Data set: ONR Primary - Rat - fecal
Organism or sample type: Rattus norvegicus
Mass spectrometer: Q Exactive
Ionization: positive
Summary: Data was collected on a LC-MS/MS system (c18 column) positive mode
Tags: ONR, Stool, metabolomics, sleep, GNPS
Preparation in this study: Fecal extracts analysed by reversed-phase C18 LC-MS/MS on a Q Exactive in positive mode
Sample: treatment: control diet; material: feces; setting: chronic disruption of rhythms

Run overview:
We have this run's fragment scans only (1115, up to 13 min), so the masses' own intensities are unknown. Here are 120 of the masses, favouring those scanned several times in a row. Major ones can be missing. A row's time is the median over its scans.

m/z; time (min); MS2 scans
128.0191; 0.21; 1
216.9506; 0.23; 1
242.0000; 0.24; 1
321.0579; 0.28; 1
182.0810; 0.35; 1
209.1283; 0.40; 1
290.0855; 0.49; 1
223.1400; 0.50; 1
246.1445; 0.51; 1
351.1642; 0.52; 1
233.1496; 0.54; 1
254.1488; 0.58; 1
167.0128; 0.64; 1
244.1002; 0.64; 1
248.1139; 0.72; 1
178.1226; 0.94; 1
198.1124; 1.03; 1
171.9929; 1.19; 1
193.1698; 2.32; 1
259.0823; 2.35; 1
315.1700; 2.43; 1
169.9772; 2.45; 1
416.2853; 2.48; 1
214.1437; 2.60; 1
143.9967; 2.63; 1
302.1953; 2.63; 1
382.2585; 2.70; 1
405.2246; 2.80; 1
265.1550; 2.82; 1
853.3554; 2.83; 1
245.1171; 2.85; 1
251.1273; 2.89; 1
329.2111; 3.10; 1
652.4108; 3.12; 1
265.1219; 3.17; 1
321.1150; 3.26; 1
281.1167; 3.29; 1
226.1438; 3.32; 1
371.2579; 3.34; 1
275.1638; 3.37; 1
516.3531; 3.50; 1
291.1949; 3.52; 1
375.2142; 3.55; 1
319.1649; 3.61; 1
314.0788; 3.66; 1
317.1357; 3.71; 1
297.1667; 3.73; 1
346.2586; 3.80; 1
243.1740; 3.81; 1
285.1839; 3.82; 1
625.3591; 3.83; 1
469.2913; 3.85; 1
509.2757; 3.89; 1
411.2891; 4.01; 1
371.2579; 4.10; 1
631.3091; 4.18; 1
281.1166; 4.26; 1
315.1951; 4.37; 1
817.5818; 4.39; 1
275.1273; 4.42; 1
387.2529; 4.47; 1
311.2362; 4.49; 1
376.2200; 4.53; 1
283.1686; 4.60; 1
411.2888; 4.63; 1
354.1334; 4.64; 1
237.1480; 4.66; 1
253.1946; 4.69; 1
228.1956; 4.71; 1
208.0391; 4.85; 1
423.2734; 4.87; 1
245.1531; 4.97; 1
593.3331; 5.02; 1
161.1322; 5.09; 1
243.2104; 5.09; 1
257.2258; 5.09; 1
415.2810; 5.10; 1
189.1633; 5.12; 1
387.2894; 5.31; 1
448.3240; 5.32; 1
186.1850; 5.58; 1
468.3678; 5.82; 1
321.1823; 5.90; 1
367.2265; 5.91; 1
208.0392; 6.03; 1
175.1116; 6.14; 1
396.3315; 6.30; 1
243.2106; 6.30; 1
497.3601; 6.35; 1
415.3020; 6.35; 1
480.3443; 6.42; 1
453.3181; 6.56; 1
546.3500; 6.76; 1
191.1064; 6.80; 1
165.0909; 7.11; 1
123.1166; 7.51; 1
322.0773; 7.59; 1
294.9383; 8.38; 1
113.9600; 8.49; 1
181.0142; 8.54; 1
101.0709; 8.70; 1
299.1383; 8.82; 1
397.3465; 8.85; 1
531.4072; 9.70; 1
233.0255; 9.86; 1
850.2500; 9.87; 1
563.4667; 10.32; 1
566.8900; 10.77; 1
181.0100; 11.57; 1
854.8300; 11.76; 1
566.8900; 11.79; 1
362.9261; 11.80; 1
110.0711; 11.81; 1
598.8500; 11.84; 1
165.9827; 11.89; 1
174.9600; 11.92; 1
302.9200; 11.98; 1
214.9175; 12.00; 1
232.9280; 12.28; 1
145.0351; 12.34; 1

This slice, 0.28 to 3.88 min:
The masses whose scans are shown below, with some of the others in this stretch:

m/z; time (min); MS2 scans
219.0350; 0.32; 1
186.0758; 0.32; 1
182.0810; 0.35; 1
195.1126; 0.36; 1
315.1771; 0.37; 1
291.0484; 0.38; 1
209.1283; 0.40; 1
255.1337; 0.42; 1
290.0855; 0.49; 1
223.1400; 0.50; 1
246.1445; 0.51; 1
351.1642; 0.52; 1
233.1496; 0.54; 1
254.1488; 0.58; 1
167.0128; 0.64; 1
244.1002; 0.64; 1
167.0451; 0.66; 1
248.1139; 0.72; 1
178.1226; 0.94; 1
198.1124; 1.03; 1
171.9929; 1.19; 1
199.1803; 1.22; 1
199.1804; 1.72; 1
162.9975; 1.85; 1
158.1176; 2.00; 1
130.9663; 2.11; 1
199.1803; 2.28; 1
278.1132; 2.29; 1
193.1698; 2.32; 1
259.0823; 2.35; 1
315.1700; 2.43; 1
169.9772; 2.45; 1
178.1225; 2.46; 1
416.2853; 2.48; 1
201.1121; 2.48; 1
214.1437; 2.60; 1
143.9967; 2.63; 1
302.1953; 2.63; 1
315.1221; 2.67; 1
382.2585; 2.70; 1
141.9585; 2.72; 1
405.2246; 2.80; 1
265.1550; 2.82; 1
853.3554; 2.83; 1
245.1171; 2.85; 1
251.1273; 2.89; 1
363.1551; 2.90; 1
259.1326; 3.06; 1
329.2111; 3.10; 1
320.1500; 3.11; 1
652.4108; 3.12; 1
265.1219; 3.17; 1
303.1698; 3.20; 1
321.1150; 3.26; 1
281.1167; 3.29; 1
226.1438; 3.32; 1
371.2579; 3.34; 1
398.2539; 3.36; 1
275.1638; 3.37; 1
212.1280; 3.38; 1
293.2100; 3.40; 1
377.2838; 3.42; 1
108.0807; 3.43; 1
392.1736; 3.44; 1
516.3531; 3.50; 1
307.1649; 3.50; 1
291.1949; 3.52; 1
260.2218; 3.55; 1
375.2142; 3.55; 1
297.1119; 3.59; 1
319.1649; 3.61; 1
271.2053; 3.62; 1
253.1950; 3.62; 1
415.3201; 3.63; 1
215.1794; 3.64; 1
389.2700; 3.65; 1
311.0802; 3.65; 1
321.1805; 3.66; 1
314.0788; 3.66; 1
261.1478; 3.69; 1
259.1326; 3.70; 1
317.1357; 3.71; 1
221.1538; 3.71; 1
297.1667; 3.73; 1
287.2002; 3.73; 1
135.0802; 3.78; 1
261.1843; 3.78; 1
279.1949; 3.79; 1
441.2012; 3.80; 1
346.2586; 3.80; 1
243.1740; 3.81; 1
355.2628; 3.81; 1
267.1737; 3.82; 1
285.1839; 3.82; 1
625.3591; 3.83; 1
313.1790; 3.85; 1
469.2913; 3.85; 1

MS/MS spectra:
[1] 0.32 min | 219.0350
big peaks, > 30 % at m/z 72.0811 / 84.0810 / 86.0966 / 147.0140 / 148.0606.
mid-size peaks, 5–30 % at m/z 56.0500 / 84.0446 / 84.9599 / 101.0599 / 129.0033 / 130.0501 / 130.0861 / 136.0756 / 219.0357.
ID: By mass alone: 148.0606 C5H10NO4+.

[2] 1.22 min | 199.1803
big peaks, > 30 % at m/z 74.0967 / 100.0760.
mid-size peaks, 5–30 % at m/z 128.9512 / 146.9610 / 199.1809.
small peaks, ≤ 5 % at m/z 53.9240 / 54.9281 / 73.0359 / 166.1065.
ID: C11H23N2O+; most likely C11H22N2O as [M+H]+. No structure assigned. (p = 0.98). Likely class: Organic carbonic acids and derivatives.
Assigned peaks:
74.0967 = C4H12N+
100.0760 = C5H10NO+ loss of C6H13N
199.1809 = precursor
Possible structures for C11H22N2O [M+H]+ (probability):
0.18 3-cyclohexyl-1,1-diethylurea, CCN(CC)C(=O)NC1CCCCC1
0.82 other

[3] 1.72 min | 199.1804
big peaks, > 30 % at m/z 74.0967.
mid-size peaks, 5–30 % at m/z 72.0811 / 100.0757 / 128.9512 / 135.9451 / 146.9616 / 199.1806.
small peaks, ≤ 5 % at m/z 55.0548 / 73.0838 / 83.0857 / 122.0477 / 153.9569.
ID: C11H23N2O+; most likely C11H22N2O as [M+H]+. No structure assigned. (p = 0.97). Likely class: Organic carbonic acids and derivatives.
Assigned peaks:
55.0548 = C4H7+
72.0811 = C4H10N+
74.0967 = C4H12N+
83.0857 = C6H11+
100.0757 = C5H10NO+ loss of C6H13N
199.1806 = precursor
Possible structures for C11H22N2O [M+H]+ (probability):
0.18 3-cyclohexyl-1,1-diethylurea, CCN(CC)C(=O)NC1CCCCC1
0.82 other

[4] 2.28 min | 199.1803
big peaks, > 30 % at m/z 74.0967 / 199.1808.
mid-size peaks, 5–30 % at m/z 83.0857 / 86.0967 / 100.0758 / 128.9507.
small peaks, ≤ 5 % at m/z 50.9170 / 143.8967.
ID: C11H23N2O+; most likely C11H22N2O as [M+H]+. No structure assigned. (p = 0.96). Likely class: Organic carbonic acids and derivatives.
Assigned peaks:
74.0967 = C4H12N+
83.0857 = C6H11+
86.0967 = C5H12N+
100.0758 = C5H10NO+ loss of C6H13N
199.1808 = precursor
Possible structures for C11H22N2O [M+H]+ (probability):
0.18 3-cyclohexyl-1,1-diethylurea, CCN(CC)C(=O)NC1CCCCC1
0.82 other

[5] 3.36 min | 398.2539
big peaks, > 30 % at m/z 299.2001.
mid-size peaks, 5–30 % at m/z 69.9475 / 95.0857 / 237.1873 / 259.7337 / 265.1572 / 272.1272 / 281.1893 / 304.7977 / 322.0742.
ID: Tentative composition C21H36NO6+. (p = 0.71).
Assigned peaks:
95.0857 = C7H11+
281.1893 = C20H25O+
299.2001 = C20H27O2+
Possible structures for C21H32O6 [M+NH4]+ (probability):
0.17 CC12CCC(O)CC1CCC1C2C(=O)CC2(C)C1CCC2(O)C(O)C(=O)O
0.05 CC12CCC(=O)CC1CCC1C3CC(O)C(C(O)C(=O)O)C3(C)CC(O)C12
0.78 other

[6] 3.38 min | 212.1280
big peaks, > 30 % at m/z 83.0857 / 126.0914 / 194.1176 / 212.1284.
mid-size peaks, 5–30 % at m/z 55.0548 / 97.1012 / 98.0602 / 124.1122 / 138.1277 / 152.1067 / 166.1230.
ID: The ion is C11H18NO3+. (p = 1.00).
Assigned peaks:
55.0548 = C4H7+
83.0857 = C6H11+
97.1012 = C7H13+
98.0602 = C5H8NO+
124.1122 = C8H14N+ loss of C3H4O3
126.0914 = C7H12NO+ loss of C4H6O2
138.1277 = C9H16N+ loss of C2H2O3
152.1067 = C9H14NO+ loss of C2H4O2
166.1230 = C10H16NO+ loss of CH2O2
194.1176 = C11H16NO2+ loss of H2O
212.1284 = precursor

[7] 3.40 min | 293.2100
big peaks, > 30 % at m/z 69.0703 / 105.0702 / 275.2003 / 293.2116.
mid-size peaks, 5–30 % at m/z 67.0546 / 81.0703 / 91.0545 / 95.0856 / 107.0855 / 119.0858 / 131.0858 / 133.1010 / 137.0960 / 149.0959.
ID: The ion is C18H29O3+. (p = 0.99).
Assigned peaks:
67.0546 = C5H7+
69.0703 = C5H9+
81.0703 = C6H9+
91.0545 = C7H7+
95.0856 = C7H11+
105.0702 = C8H9+
107.0855 = C8H11+
119.0858 = C9H11+
131.0858 = C10H11+
133.1010 = C10H13+
137.0960 = C9H13O+
149.0959 = C10H13O+
275.2003 = C18H27O2+ loss of H2O
293.2116 = precursor

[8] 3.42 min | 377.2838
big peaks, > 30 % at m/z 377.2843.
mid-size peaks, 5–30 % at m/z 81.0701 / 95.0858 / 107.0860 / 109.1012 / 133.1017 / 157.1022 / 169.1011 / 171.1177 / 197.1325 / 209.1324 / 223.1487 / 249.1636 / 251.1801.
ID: The ion is C27H37O+. (p = 0.92). Likely class: Steroids and steroid derivatives.
Assigned peaks:
81.0701 = C6H9+
95.0858 = C7H11+
107.0860 = C8H11+
109.1012 = C8H13+
133.1017 = C10H13+
157.1022 = C12H13+
169.1011 = C13H13+
171.1177 = C13H15+
197.1325 = C15H17+
209.1324 = C16H17+
223.1487 = C17H19+
249.1636 = C19H21+
251.1801 = C19H23+
377.2843 = precursor
Possible structures for C27H40O3 [M+H-2H2O]+ (probability):
0.37 Calcipotriol, C=C1C(=CC=C2CCCC3(C)C2CCC3C(C)C=CC(O)C2CC2)CC(O)CC1O
0.16 CC(C=CC(O)C1CC1)C1CCC2C3=CC=C4CC(O)CC(O)C4(C)C3CCC21C
0.47 other

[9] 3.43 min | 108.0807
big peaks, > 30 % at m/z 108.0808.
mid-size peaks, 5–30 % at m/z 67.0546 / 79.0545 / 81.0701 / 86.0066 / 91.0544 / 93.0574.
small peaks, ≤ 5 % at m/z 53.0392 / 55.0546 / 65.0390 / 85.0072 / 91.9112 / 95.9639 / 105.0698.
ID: The ion is C7H10N+. (p = 1.00).
Assigned peaks:
53.0392 = C4H5+ loss of C3H5N
55.0546 = C4H7+ loss of C3H3N
65.0390 = C5H5+ loss of C2H5N
67.0546 = C5H7+ loss of C2H3N
79.0545 = C6H7+ loss of CH3N
81.0701 = C6H9+ loss of HCN
91.0544 = C7H7+ loss of NH3
93.0574 = C6H7N+•
108.0808 = precursor

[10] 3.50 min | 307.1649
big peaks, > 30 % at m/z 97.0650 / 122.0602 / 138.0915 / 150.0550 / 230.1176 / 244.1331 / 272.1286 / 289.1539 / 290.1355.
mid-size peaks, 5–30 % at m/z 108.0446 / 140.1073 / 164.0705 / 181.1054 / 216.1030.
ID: The ion is C16H23N2O4+. (p = 0.98).
Assigned peaks:
97.0650 = C6H9O+
108.0446 = C6H6NO+
122.0602 = C7H8NO+
138.0915 = C8H12NO+
140.1073 = C8H14NO+
150.0550 = C8H8NO2+
164.0705 = C9H10NO2+
216.1030 = C13H14NO2+ loss of C3H9NO2
230.1176 = C14H16NO2+ loss of C2H7NO2
244.1331 = C15H18NO2+ loss of CH5NO2
272.1286 = C16H18NO3+ loss of H2O + NH3
289.1539 = C16H21N2O3+ loss of H2O

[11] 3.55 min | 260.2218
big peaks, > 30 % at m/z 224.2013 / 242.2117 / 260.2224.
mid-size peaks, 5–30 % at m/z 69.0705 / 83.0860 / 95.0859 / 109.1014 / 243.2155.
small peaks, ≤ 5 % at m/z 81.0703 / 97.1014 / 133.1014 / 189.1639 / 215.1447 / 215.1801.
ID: C14H30NO3+; most likely C14H29NO3 as [M+H]+. No structure assigned. (p = 0.98). Likely class: Fatty Acyls.
Assigned peaks:
69.0705 = C5H9+
81.0703 = C6H9+
83.0860 = C6H11+
95.0859 = C7H11+
109.1014 = C8H13+
133.1014 = C10H13+
189.1639 = C14H21+
224.2013 = C14H26NO+ loss of 2 H2O
242.2117 = C14H28NO2+ loss of H2O
260.2224 = precursor

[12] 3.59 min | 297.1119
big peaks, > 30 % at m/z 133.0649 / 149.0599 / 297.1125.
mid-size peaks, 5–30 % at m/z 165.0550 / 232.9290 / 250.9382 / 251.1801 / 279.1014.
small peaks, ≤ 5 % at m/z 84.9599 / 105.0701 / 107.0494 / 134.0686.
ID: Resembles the [M+H-H2O]+ spectrum of Enterolactone (O=C1OCC(Cc2cccc(O)c2)C1Cc1cccc(O)c1, m/z 281.1172); the precursor differs by +O. 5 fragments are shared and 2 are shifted. Ion formula C18H17O4+. The scaffold is a hypothesis.
Assigned peaks:
105.0701 = C8H9+
107.0494 = C7H7O+
133.0649 = C9H9O+
149.0599 = C9H9O2+
165.0550 = C9H9O3+
279.1014 = C18H15O3+ loss of H2O
297.1125 = precursor

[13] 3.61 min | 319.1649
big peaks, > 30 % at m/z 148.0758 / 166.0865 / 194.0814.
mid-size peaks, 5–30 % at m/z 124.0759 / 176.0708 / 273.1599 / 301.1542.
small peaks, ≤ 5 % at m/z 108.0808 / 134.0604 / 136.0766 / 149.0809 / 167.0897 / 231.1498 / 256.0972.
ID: C17H23N2O4+; most likely C17H22N2O4 as [M+H]+. No structure assigned. (p = 0.87).
Assigned peaks:
124.0759 = C7H10NO+
148.0758 = C9H10NO+
166.0865 = C9H12NO2+
176.0708 = C10H10NO2+
194.0814 = C10H12NO3+
256.0972 = C15H14NO3+
273.1599 = C16H21N2O2+ loss of CH2O2
301.1542 = C17H21N2O3+ loss of H2O

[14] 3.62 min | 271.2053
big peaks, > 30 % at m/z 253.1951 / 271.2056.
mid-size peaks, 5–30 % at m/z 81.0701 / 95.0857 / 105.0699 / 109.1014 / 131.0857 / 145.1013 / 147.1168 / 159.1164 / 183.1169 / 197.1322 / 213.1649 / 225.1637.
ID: The ion is C19H27O+. (p = 1.00).
Assigned peaks:
81.0701 = C6H9+
95.0857 = C7H11+
105.0699 = C8H9+
109.1014 = C8H13+
131.0857 = C10H11+
145.1013 = C11H13+
147.1168 = C11H15+
159.1164 = C12H15+
183.1169 = C14H15+ loss of C5H12O
197.1322 = C15H17+ loss of C4H10O
213.1649 = C16H21+ loss of C3H6O
225.1637 = C17H21+ loss of C2H6O
253.1951 = C19H25+ loss of H2O
271.2056 = precursor

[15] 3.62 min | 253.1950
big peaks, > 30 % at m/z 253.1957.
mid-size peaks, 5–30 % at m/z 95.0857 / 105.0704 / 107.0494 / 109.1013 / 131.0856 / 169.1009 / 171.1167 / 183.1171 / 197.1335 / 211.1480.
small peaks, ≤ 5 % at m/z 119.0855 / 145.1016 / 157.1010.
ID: The ion is C19H25+. (p = 1.00).
Assigned peaks:
95.0857 = C7H11+
105.0704 = C8H9+
109.1013 = C8H13+
119.0855 = C9H11+
131.0856 = C10H11+
145.1016 = C11H13+
157.1010 = C12H13+ loss of C7H12
169.1009 = C13H13+ loss of C6H12
171.1167 = C13H15+ loss of C6H10
183.1171 = C14H15+ loss of C5H10
197.1335 = C15H17+ loss of C4H8
211.1480 = C16H19+ loss of C3H6
253.1957 = precursor

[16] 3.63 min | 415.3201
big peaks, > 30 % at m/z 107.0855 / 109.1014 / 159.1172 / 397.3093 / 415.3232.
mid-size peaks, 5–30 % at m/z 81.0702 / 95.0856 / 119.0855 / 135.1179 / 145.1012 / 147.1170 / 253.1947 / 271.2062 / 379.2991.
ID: The ion is C27H43O3+. (p = 1.00). Likely class: Steroids and steroid derivatives.
Assigned peaks:
81.0702 = C6H9+
95.0856 = C7H11+
107.0855 = C8H11+
109.1014 = C8H13+
119.0855 = C9H11+
135.1179 = C10H15+
145.1012 = C11H13+
147.1170 = C11H15+
159.1172 = C12H15+
253.1947 = C19H25+
271.2062 = C19H27O+
379.2991 = C27H39O+ loss of 2 H2O
397.3093 = C27H41O2+ loss of H2O
415.3232 = precursor

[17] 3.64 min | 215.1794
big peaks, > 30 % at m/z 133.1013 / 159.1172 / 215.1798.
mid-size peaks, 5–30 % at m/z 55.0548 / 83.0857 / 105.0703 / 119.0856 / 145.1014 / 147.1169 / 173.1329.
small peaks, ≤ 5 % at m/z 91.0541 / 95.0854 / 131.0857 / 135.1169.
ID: The ion is C16H23+. (p = 1.00).
Assigned peaks:
55.0548 = C4H7+
83.0857 = C6H11+
91.0541 = C7H7+
95.0854 = C7H11+
105.0703 = C8H9+
119.0856 = C9H11+ loss of C7H12
131.0857 = C10H11+ loss of C6H12
133.1013 = C10H13+ loss of C6H10
135.1169 = C10H15+ loss of C6H8
145.1014 = C11H13+ loss of C5H10
147.1169 = C11H15+ loss of C5H8
159.1172 = C12H15+ loss of C4H8
173.1329 = C13H17+ loss of C3H6
215.1798 = precursor

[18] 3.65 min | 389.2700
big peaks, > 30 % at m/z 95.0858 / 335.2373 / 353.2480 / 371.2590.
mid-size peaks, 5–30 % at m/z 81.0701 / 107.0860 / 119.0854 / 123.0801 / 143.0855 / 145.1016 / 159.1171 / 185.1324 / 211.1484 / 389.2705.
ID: The ion is C24H37O4+. (p = 1.00). Likely class: Steroids and steroid derivatives.
Assigned peaks:
81.0701 = C6H9+
95.0858 = C7H11+
107.0860 = C8H11+
119.0854 = C9H11+
123.0801 = C8H11O+
143.0855 = C11H11+
145.1016 = C11H13+
159.1171 = C12H15+
185.1324 = C14H17+
211.1484 = C16H19+
335.2373 = C24H31O+ loss of 3 H2O
353.2480 = C24H33O2+ loss of 2 H2O
371.2590 = C24H35O3+ loss of H2O
389.2705 = precursor
Possible structures (probability):
0.06 9(11),(5beta)-Cholenic acid-3alpha-ol-12-one, CC(CCC(=O)O)C1CCC2C3CCC4CC(O)CCC4(C)C3=CC(=O)C12C as [M+H]+
0.05 3beta,7alpha,12alpha-Trihydroxychol-5-en-24-oic Acid, CC(CCC(=O)O)C1CCC2C3C(O)C=C4CC(O)CCC4(C)C3CC(O)C12C as [M+H-H2O]+
0.89 other

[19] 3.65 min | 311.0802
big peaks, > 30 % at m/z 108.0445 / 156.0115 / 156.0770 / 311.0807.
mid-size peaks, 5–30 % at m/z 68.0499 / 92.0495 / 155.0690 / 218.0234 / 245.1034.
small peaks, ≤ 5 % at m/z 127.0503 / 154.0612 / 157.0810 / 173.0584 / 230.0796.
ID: Sulfadimethoxine, C12H14N4O4S, [M+H]+, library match (level 2). SMILES c1cc(S(=O)(=O)Nc2cc(OC)nc(OC)n2)ccc1N The spectrum does not separate it from Sulfadoxine (COc1ncnc(NS(=O)(=O)c2ccc(N)cc2)c1OC). Class: Benzenoids > Benzene and substituted derivatives.
Assigned peaks:
92.0495 = C6H6N+
108.0445 = C6H6NO+
127.0503 = C5H7N2O2+
154.0612 = C6H8N3O2+
156.0115 = C6H6NO2S+
156.0770 = C6H10N3O2+
218.0234 = C6H8N3O4S+ loss of C6H7N
245.1034 = C12H13N4O2+ loss of H2O2S
311.0807 = precursor

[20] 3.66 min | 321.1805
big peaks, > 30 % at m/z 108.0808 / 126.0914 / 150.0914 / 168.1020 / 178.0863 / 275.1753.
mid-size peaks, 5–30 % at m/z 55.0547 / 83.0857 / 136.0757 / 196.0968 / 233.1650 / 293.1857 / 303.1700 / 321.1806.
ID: C17H25N2O4+; most likely C17H24N2O4 as [M+H]+. No structure assigned. (p = 0.92).
Assigned peaks:
55.0547 = C4H7+
83.0857 = C6H11+
108.0808 = C7H10N+
126.0914 = C7H12NO+
136.0757 = C8H10NO+
150.0914 = C9H12NO+
168.1020 = C9H14NO2+
178.0863 = C10H12NO2+
196.0968 = C10H14NO3+
233.1650 = C14H21N2O+ loss of C3H4O3
275.1753 = C16H23N2O2+ loss of CH2O2
293.1857 = C16H25N2O3+ loss of CO
303.1700 = C17H23N2O3+ loss of H2O
321.1806 = precursor

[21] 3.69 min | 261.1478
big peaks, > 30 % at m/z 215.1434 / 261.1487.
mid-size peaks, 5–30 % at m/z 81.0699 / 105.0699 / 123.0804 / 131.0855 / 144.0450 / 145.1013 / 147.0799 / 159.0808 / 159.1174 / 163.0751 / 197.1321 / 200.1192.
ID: The ion is C16H21O3+. (p = 1.00).
Assigned peaks:
81.0699 = C6H9+
105.0699 = C8H9+
123.0804 = C8H11O+
131.0855 = C10H11+
145.1013 = C11H13+
147.0799 = C10H11O+
159.0808 = C11H11O+
159.1174 = C12H15+
163.0751 = C10H11O2+ loss of C6H10O
197.1321 = C15H17+ loss of CH2O2 + H2O
215.1434 = C15H19O+ loss of CH2O2
261.1487 = precursor

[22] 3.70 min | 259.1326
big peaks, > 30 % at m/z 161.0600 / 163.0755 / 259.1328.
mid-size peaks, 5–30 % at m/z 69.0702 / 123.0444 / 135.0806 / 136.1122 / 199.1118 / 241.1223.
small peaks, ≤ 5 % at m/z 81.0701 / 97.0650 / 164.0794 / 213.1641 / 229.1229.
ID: The ion is C16H19O3+. (p = 1.00).
Assigned peaks:
69.0702 = C5H9+
81.0701 = C6H9+
97.0650 = C6H9O+
123.0444 = C7H7O2+
135.0806 = C9H11O+
161.0600 = C10H9O2+ loss of C6H10O
163.0755 = C10H11O2+ loss of C6H8O
199.1118 = C14H15O+ loss of C2H4O2
229.1229 = C15H17O2+ loss of CH2O
241.1223 = C16H17O2+ loss of H2O
259.1328 = precursor

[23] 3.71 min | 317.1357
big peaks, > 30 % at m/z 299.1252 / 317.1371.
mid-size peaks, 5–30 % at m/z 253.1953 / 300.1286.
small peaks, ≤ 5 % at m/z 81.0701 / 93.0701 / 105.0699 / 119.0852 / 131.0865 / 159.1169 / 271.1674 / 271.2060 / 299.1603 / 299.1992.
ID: C16H22NaO5+; most likely C16H22O5 as [M+Na]+. No structure assigned. (p = 0.94).
Assigned peaks:
299.1252 = C16H20NaO4+ loss of H2O
317.1371 = precursor

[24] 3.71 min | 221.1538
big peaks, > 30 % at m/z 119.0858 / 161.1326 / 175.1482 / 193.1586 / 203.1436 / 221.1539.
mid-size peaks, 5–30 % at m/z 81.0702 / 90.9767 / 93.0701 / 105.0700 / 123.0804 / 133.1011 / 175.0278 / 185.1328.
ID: The ion is C14H21O2+. (p = 1.00).
Assigned peaks:
81.0702 = C6H9+
93.0701 = C7H9+
105.0700 = C8H9+
119.0858 = C9H11+
123.0804 = C8H11O+ loss of C6H10O
133.1011 = C10H13+ loss of C4H8O2
161.1326 = C12H17+ loss of C2H4O2
175.1482 = C13H19+ loss of CH2O2
185.1328 = C14H17+ loss of 2 H2O
193.1586 = C13H21O+ loss of CO
203.1436 = C14H19O+ loss of H2O
221.1539 = precursor

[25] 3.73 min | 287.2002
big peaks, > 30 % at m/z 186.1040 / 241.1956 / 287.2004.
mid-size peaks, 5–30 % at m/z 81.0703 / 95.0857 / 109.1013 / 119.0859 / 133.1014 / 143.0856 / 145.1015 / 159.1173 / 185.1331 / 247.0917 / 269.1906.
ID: The ion is C19H27O2+. (p = 1.00).
Assigned peaks:
81.0703 = C6H9+
95.0857 = C7H11+
109.1013 = C8H13+
119.0859 = C9H11+
133.1014 = C10H13+
143.0856 = C11H11+
145.1015 = C11H13+
159.1173 = C12H15+
185.1331 = C14H17+
186.1040 = C13H14O+•
241.1956 = C18H25+ loss of CH2O2
269.1906 = C19H25O+ loss of H2O
287.2004 = precursor

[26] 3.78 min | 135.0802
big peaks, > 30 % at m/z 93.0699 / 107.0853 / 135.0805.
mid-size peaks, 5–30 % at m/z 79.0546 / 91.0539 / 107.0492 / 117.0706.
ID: The ion is C9H11O+. (p = 1.00).
Assigned peaks:
79.0546 = C6H7+ loss of C3H4O
91.0539 = C7H7+ loss of C2H4O
93.0699 = C7H9+ loss of C2H2O
107.0492 = C7H7O+ loss of C2H4
107.0853 = C8H11+ loss of CO
117.0706 = C9H9+ loss of H2O
135.0805 = precursor

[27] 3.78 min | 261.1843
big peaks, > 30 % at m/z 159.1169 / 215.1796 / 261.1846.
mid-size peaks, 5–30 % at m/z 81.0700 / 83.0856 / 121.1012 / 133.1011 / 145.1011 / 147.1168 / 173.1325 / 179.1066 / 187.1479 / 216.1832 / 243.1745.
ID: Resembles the [M+H]+ spectrum of (5xi,9xi,13alpha)-Pimara-7,15-dien-18-oic acid (C=CC1(C)CCC2C(=CCC3C(C)(C(=O)O)CCCC23C)C1, m/z 303.2319); the precursor differs by -C3H6. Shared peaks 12, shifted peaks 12. That gives C17H24O2 ([M+H]+). The formula is firmer than the structure.
Assigned peaks:
81.0700 = C6H9+
83.0856 = C6H11+
121.1012 = C9H13+
133.1011 = C10H13+
145.1011 = C11H13+
147.1168 = C11H15+
159.1169 = C12H15+
173.1325 = C13H17+ loss of C4H8O2
179.1066 = C11H15O2+ loss of C6H10
187.1479 = C14H19+ loss of C3H6O2
215.1796 = C16H23+ loss of CH2O2
243.1745 = C17H23O+ loss of H2O
261.1846 = precursor

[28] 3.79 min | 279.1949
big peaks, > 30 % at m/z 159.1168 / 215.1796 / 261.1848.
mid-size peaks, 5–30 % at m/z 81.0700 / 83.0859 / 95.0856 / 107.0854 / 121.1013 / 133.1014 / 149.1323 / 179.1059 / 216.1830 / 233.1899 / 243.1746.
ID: The ion is C17H27O3+. (p = 0.99).
Assigned peaks:
81.0700 = C6H9+
83.0859 = C6H11+
95.0856 = C7H11+
107.0854 = C8H11+
121.1013 = C9H13+
133.1014 = C10H13+
149.1323 = C11H17+
159.1168 = C12H15+
179.1059 = C11H15O2+
215.1796 = C16H23+ loss of CH2O2 + H2O
233.1899 = C16H25O+ loss of CH2O2
243.1746 = C17H23O+ loss of 2 H2O
261.1848 = C17H25O2+ loss of H2O

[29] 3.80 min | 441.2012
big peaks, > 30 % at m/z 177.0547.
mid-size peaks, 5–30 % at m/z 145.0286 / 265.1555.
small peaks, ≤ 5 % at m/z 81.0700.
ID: C24H28N2O6, seen as [M+H]+; assigned to Diferuloyl putrescine, COc1cc(C=CC(=O)NCCCCNC(=O)C=Cc2ccc(O)c(OC)c2)ccc1O. (p = 0.93). Likely class: Cinnamic acids and derivatives.
Assigned peaks:
145.0286 = C9H5O2+
177.0547 = C10H9O3+ feruloyl acylium
265.1555 = C14H21N2O3+ (*NCCCCNC(=O)C=Cc1ccc(O)c(OC)c1)
Possible structures for C24H28N2O6 [M+H]+ (probability):
0.93 Diferuloyl putrescine, COc1cc(C=CC(=O)NCCCCNC(=O)C=Cc2ccc(O)c(OC)c2)ccc1O
0.07 other

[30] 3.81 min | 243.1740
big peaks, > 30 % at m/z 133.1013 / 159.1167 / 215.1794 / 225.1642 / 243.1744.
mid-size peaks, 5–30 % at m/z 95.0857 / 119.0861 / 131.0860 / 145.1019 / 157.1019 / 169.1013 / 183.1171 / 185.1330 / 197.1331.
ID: Appears at about the same time as scan 27, and together they fit one molecule, C17H24O2, as [M+H]+ there and [M+H-H2O]+ here. So this ion is probably C17H23O+.
Assigned peaks:
95.0857 = C7H11+
119.0861 = C9H11+
131.0860 = C10H11+
133.1013 = C10H13+
145.1019 = C11H13+ loss of C6H10O
157.1019 = C12H13+ loss of C5H10O
159.1167 = C12H15+ loss of C5H8O
169.1013 = C13H13+ loss of C4H10O
183.1171 = C14H15+ loss of C3H8O
185.1330 = C14H17+ loss of C3H6O
197.1331 = C15H17+ loss of C2H6O
215.1794 = C16H23+ loss of CO
225.1642 = C17H21+ loss of H2O
243.1744 = precursor

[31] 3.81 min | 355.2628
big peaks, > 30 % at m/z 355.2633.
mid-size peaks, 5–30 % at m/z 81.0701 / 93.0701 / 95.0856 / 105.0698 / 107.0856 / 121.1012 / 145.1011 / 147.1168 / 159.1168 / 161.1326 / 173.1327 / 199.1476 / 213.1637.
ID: The ion is C24H35O2+. (p = 1.00).
Assigned peaks:
81.0701 = C6H9+
93.0701 = C7H9+
95.0856 = C7H11+
105.0698 = C8H9+
107.0856 = C8H11+
121.1012 = C9H13+
145.1011 = C11H13+
147.1168 = C11H15+
159.1168 = C12H15+
161.1326 = C12H17+
173.1327 = C13H17+
199.1476 = C15H19+
213.1637 = C16H21+
355.2633 = precursor

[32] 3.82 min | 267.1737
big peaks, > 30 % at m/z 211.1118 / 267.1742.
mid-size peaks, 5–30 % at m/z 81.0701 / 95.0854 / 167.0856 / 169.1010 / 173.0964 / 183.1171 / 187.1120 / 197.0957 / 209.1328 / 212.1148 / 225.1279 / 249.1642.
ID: The ion is C19H23O+. (p = 0.99).
Assigned peaks:
81.0701 = C6H9+
95.0854 = C7H11+
167.0856 = C13H11+
169.1010 = C13H13+ loss of C6H10O
173.0964 = C12H13O+ loss of C7H10
183.1171 = C14H15+ loss of C5H8O
187.1120 = C13H15O+ loss of C6H8
197.0957 = C14H13O+ loss of C5H10
209.1328 = C16H17+ loss of C3H6O
211.1118 = C15H15O+ loss of C4H8
225.1279 = C16H17O+ loss of C3H6
249.1642 = C19H21+ loss of H2O
267.1742 = precursor

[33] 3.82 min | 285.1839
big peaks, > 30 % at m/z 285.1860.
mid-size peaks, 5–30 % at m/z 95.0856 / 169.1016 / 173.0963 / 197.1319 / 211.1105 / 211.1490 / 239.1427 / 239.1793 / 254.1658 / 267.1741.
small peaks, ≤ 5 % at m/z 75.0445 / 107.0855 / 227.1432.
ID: The ion is C19H25O2+. (p = 0.99).
Assigned peaks:
75.0445 = C3H7O2+
95.0856 = C7H11+
107.0855 = C8H11+
169.1016 = C13H13+
173.0963 = C12H13O+
197.1319 = C15H17+ loss of C4H8O2
211.1490 = C16H19+ loss of C3H6O2
227.1432 = C16H19O+ loss of C3H6O
239.1427 = C17H19O+ loss of C2H6O
239.1793 = C18H23+ loss of CH2O2
254.1658 = C18H22O+•
267.1741 = C19H23O+ loss of H2O
285.1860 = precursor

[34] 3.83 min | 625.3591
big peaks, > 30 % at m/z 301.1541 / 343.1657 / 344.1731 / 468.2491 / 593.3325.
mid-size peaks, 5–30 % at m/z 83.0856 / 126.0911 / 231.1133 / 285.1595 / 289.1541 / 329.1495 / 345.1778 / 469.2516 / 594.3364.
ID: C34H49N4O7+; most likely C34H48N4O7 as [M+H]+. No structure assigned. (p = 0.98). Likely class: Tetrapyrroles and derivatives.
Assigned peaks:
83.0856 = C6H11+
126.0911 = C7H12NO+
231.1133 = C13H15N2O2+
285.1595 = C17H21N2O2+
289.1541 = C16H21N2O3+
301.1541 = C17H21N2O3+
329.1495 = C18H21N2O4+
343.1657 = C19H23N2O4+
344.1731 = C19H24N2O4+•
468.2491 = C26H34N3O5+
593.3325 = C33H45N4O6+ loss of CH4O

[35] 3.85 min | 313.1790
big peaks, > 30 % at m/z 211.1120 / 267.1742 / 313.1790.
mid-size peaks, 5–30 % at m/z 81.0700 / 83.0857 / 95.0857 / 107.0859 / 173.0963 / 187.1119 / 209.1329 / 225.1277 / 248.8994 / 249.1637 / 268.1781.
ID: The ion is C20H25O3+. (p = 1.00).
Assigned peaks:
81.0700 = C6H9+
83.0857 = C6H11+
95.0857 = C7H11+
107.0859 = C8H11+
173.0963 = C12H13O+
187.1119 = C13H15O+
209.1329 = C16H17+
211.1120 = C15H15O+
225.1277 = C16H17O+ loss of C4H8O2
249.1637 = C19H21+ loss of CH2O2 + H2O
267.1742 = C19H23O+ loss of CH2O2
313.1790 = precursor

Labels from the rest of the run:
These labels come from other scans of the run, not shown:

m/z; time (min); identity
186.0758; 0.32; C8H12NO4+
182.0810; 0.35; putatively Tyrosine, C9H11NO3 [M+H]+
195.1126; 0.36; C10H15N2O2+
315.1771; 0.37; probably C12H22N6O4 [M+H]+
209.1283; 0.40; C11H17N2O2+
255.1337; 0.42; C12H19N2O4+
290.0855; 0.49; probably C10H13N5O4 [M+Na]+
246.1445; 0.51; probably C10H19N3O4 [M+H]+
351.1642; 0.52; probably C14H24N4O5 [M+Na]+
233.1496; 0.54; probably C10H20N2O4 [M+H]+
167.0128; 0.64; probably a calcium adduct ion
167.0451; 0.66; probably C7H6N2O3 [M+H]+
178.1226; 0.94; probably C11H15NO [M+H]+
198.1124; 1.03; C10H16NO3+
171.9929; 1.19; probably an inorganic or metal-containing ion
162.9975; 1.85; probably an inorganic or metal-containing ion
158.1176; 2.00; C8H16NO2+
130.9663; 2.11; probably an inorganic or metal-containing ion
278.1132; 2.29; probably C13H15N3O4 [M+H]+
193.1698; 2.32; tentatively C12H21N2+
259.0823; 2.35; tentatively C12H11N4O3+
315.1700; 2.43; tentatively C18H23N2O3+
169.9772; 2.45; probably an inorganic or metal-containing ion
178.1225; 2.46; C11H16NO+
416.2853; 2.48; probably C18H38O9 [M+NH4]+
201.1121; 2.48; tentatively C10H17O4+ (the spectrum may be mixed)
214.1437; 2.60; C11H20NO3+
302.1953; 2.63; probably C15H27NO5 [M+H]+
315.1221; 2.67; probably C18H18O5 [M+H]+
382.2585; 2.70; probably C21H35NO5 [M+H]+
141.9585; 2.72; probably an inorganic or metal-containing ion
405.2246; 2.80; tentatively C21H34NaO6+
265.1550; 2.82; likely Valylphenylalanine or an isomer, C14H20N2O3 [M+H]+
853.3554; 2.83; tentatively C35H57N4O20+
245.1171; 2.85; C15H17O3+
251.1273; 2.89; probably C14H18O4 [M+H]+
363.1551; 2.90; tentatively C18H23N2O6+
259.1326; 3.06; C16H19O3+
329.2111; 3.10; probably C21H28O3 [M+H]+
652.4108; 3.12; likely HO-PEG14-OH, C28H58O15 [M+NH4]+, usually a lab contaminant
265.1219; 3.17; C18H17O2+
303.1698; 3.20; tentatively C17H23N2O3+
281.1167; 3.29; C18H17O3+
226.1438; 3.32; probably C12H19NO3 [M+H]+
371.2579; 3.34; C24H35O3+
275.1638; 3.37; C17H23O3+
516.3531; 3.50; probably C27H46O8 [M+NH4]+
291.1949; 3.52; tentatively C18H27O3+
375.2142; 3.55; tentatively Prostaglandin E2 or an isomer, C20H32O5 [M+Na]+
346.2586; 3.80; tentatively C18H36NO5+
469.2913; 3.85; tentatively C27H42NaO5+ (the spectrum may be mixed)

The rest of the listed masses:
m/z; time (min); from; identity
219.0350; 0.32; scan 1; unlabelled
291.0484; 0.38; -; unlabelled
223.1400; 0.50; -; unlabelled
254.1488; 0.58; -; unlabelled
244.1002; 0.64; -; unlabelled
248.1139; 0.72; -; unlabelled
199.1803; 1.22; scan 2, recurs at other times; probably C11H22N2O [M+H]+ (perhaps background, or a peak's tail)
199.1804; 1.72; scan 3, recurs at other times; probably C11H22N2O [M+H]+ (perhaps background, or a peak's tail)
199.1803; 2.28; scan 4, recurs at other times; probably C11H22N2O [M+H]+ (perhaps background, or a peak's tail)
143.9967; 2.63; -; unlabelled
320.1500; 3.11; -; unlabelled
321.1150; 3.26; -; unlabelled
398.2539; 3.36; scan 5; tentatively C21H36NO6+
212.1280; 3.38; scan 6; C11H18NO3+
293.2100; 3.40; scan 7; C18H29O3+
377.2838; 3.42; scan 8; C27H37O+
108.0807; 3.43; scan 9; C7H10N+
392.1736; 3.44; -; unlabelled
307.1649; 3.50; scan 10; C16H23N2O4+
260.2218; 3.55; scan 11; probably C14H29NO3 [M+H]+
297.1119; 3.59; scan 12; C18H17O4+
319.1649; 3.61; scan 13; probably C17H22N2O4 [M+H]+
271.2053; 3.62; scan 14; C19H27O+
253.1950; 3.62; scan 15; C19H25+
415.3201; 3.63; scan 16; C27H43O3+
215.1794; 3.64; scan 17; C16H23+
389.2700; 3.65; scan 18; C24H37O4+
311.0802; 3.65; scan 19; putatively Sulfadimethoxine or an isomer, C12H14N4O4S [M+H]+, often an added standard
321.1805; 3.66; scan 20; probably C17H24N2O4 [M+H]+
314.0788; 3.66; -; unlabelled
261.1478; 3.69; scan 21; C16H21O3+
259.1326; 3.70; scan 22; C16H19O3+
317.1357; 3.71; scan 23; probably C16H22O5 [M+Na]+
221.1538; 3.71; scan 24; C14H21O2+
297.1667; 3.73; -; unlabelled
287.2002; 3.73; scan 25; C19H27O2+
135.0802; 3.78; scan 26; C9H11O+
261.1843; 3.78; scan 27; probably C17H24O2 [M+H]+
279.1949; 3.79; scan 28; C17H27O3+
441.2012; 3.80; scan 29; Diferuloyl putrescine, C24H28N2O6 [M+H]+
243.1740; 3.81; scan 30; C17H23O+
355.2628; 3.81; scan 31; C24H35O2+
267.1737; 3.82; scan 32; C19H23O+
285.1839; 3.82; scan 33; C19H25O2+
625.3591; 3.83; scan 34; probably C34H48N4O7 [M+H]+
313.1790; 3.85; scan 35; C20H25O3+